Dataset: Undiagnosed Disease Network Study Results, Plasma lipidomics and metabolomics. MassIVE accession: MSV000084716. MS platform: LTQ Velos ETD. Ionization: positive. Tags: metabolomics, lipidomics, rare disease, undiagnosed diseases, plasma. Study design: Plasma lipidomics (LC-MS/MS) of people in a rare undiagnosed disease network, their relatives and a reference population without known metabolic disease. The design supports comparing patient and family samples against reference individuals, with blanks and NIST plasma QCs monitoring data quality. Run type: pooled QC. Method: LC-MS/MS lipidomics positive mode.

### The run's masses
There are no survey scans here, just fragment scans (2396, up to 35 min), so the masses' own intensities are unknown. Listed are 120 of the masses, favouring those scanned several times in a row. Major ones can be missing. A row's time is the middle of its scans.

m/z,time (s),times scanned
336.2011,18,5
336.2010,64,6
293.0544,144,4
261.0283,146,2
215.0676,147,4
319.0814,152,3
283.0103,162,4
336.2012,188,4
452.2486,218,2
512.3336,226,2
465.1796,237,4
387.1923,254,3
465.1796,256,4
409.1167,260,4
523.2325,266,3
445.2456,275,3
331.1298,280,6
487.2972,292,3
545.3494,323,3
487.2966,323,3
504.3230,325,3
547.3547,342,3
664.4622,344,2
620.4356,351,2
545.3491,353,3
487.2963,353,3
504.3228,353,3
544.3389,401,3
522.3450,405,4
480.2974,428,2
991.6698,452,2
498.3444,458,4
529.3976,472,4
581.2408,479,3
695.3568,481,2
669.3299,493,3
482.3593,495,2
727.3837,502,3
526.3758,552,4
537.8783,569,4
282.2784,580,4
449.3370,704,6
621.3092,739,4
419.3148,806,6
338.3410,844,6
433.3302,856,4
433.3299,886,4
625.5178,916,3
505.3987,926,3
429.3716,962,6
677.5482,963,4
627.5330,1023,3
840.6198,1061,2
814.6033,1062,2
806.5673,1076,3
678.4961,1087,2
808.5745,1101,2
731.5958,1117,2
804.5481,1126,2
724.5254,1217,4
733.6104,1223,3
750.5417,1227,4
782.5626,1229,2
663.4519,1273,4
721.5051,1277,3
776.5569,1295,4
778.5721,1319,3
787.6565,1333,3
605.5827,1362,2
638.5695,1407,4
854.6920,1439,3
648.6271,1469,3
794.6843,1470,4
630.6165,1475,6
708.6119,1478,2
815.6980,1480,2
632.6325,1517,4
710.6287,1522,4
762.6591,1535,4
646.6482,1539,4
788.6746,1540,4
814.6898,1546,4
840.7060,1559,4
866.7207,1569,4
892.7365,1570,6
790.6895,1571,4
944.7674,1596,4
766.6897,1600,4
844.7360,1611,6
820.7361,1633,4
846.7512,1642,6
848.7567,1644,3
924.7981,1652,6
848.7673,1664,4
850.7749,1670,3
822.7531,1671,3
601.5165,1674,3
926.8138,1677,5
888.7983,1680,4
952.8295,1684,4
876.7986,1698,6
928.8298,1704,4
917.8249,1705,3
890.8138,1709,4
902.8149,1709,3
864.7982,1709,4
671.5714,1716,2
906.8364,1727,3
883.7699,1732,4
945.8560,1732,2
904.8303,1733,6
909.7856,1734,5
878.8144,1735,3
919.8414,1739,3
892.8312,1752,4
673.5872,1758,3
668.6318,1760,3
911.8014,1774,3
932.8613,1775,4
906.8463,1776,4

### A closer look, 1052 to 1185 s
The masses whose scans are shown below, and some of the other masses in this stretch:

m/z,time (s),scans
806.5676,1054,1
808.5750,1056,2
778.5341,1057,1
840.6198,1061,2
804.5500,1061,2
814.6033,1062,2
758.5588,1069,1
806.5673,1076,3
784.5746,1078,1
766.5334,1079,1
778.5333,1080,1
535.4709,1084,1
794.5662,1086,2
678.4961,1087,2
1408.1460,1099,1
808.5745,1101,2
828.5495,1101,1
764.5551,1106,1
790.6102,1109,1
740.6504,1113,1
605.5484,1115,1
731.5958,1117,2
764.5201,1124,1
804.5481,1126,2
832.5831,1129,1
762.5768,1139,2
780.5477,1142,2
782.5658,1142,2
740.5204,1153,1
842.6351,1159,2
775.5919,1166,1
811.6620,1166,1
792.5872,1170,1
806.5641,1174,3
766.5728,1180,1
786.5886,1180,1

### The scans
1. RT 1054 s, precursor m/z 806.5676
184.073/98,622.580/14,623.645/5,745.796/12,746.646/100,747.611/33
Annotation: phosphatidylcholine; PC 38:6; C46H80NO8P; [M+H]+. Sum composition; the individual chains are not resolved.
Peak assignments: 184.073 = C5H15NO4P+

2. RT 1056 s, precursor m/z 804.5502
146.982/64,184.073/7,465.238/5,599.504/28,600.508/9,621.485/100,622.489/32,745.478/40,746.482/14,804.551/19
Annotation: Ion C44H80NNaO8P+, likely [M+Na]+ of C44H80NO8P; structure open. (p = 0.92). Likely class: Glycerophospholipids.
Peak assignments: 146.982 = C2H5NaO4P+ | 599.504 = C39H67O4+ | 745.478 = C41H71NaO8P+ | 804.551 = C44H80NNaO8P+ (precursor)

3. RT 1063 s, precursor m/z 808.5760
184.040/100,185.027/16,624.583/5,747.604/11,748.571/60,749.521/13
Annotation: Ion formula probably C46H81NO8P+. What was isolated is the M+2 isotope of that ion.

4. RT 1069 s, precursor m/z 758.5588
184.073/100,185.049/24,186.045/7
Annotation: Formula candidates: C42H82NO6P2+ 0.44.

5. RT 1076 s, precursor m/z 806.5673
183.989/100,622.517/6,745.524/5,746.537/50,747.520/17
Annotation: Ion formula C46H81NO8P+; adduct and structure open. A better scan would help confirm this.

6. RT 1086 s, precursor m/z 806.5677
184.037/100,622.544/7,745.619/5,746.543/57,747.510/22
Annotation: Ion C46H81NO8P+, likely [M+H]+ of C46H80NO8P; structure open. (p = 0.78).
Peak assignments: 184.037 = C4H11NO5P+

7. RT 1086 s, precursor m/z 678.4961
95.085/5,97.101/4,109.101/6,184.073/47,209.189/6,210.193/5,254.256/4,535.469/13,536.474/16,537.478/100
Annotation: Ion formula probably C36H71NO8P+. What was isolated is the M+2 isotope of that ion. (p = 0.71)

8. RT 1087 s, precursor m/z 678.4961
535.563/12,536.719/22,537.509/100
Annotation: Likely inorganic or metal-containing ion. A better scan would help confirm this. (p = 0.73)

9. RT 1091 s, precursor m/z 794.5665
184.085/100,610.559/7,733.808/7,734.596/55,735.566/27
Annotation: Ion formula probably C45H81NO8P+. A better scan would help confirm this. (p = 0.70).
Peak assignments: 735.566 = C44H80O6P+

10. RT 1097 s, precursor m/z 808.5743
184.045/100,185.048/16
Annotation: Ion formula probably C46H81NO8P+. What was isolated is the M+2 isotope of that ion.

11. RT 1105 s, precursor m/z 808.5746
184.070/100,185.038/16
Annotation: Ion formula probably C46H81NO8P+. What was isolated is the M+2 isotope of that ion.

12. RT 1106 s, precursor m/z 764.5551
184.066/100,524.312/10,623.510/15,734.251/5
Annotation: Ion formula probably C44H79NO7P+.

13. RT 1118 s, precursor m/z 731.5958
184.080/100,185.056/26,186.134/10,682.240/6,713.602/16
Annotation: Ion formula probably C41H82N2O6P+. What was isolated is the M+2 isotope of that ion.

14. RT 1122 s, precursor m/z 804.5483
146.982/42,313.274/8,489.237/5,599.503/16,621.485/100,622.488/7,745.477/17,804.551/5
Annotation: Ion C44H80NNaO8P+, likely [M+Na]+ of C44H80NO8P; structure open. (p = 0.95). Likely class: Glycerophospholipids.
Peak assignments: 146.982 = C2H5NaO4P+ | 313.274 = C19H37O3+ | 489.237 = C25H39NaO6P+ | 599.503 = C39H67O4+ | 745.477 = C41H71NaO8P+ | 804.551 = C44H80NNaO8P+ (precursor)

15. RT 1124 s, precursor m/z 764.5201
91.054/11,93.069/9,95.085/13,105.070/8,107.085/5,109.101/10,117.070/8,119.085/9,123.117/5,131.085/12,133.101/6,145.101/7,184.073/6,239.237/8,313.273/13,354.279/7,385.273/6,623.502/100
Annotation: Ion formula C43H75NO8P+; adduct and structure open. (p = 1.00). Likely class: Glycerophospholipids.
Peak assignments: 91.054 = C7H7+ | 93.069 = C7H9+ | 95.085 = C7H11+ | 105.070 = C8H9+ | 107.085 = C8H11+ | 109.101 = C8H13+ | 117.070 = C9H9+ | 119.085 = C9H11+ | 123.117 = C9H15+ | 131.085 = C10H11+ | 133.101 = C10H13+ | 145.101 = C11H13+ | 184.073 = C5H15NO4P+ | 239.237 = C16H31O+ | 313.273 = C19H37O3+ | 354.279 = C24H36NO+ | 385.273 = C25H37O3+ | 623.502 = C41H67O4+

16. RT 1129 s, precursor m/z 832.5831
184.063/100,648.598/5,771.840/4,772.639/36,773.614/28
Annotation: Ion formula probably C48H83NO8P+. A better scan would help confirm this.

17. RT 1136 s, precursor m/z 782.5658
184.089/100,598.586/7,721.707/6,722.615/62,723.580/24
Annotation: Ion formula probably C44H81NO8P+. A better scan would help confirm this.

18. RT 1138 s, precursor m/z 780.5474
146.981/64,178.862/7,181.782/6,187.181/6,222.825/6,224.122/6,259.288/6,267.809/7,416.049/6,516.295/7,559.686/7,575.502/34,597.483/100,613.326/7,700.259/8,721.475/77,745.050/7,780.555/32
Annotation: Ion C42H80NNaO8P+, likely [M+Na]+ of C42H80NO8P; structure open. (p = 0.80). Likely class: Glycerophospholipids.
Peak assignments: 146.981 = C2H5NaO4P+ | 721.475 = C39H71NaO8P+ | 780.555 = C42H80NNaO8P+ (precursor)

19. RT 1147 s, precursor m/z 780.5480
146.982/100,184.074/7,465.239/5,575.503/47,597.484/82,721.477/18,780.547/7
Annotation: Ion C42H80NNaO8P+, likely [M+Na]+ of C42H80NO8P; structure open. (p = 0.83). Likely class: Glycerophospholipids.
Peak assignments: 146.982 = C2H5NaO4P+ | 575.503 = C37H67O4+ | 721.477 = C39H71NaO8P+ | 780.547 = C42H80NNaO8P+ (precursor)

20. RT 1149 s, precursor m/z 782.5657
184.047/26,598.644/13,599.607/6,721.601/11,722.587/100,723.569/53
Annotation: Ion formula probably C44H81NO8P+. A better scan would help confirm this.

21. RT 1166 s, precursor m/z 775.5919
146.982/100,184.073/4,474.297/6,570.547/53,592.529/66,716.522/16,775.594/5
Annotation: Ion formula probably C42H84N2O8P+. A better scan would help confirm this. (p = 0.72).
Peak assignments: 184.073 = C5H15NO4P+ | 474.297 = C24H45NO6P+ | 592.529 = C37H70NO4+ | 716.522 = C39H75NO8P+ | 775.594 = C42H84N2O8P+ (precursor)

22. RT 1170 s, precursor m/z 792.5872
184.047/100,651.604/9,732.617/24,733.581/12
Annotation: Ion formula probably C46H83NO7P+. Some main peaks are unassigned, so the spectrum may be mixed.

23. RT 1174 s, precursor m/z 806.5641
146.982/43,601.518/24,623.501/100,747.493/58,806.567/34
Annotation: Probably PC 36:3, C44H82NO8P, as [M+Na]+. (p = 0.84).
Peak assignments: 146.982 = C2H5NaO4P+ | 601.518 = C39H69O4+ | 747.493 = C41H73NaO8P+ | 806.567 = C44H82NNaO8P+ (precursor)

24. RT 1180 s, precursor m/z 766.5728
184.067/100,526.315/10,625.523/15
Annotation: Ion formula C44H81NO7P+; adduct and structure open. Some main peaks are unassigned, so the spectrum may be mixed.

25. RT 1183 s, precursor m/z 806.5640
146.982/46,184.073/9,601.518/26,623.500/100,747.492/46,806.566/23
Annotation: Ion formula probably C44H82NNaO8P+. A better scan would help confirm this. (p = 0.73).
Peak assignments: 146.982 = C2H5NaO4P+ | 747.492 = C41H73NaO8P+ | 806.566 = C44H82NNaO8P+ (precursor)

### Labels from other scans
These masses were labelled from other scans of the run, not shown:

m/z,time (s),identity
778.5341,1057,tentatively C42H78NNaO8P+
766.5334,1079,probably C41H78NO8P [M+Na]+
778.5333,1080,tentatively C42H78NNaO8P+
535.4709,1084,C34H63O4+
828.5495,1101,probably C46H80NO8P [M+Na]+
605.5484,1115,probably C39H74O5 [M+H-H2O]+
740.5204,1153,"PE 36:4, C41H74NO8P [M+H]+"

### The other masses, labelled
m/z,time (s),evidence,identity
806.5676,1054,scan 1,"PC 38:6, C46H80NO8P [M+H]+"
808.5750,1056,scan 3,perhaps an isotope peak of C46H81NO8P+
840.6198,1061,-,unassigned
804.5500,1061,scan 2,probably C44H80NO8P [M+Na]+
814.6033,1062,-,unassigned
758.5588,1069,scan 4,unassigned
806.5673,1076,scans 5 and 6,probably C46H80NO8P [M+H]+
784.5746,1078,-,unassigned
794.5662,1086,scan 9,tentatively C45H81NO8P+
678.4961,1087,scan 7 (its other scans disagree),perhaps an isotope peak of C36H71NO8P+
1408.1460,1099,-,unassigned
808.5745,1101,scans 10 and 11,perhaps an isotope peak of C46H81NO8P+
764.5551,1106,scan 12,tentatively C44H79NO7P+
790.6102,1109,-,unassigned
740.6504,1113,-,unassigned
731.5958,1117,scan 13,perhaps an isotope peak of C41H82N2O6P+
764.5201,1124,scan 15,C43H75NO8P+
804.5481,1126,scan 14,probably C44H80NO8P [M+Na]+
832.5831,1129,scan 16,tentatively C48H83NO8P+
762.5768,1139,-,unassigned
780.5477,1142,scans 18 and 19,probably C42H80NO8P [M+Na]+
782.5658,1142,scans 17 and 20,tentatively C44H81NO8P+
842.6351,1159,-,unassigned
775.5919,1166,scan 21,tentatively C42H84N2O8P+
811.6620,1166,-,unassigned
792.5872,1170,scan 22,tentatively C46H83NO7P+ (the spectrum may be mixed)
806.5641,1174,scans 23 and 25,"likely PC 36:3, C44H82NO8P [M+Na]+"
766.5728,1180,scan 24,probably C44H81NO7P+ (the spectrum may be mixed)
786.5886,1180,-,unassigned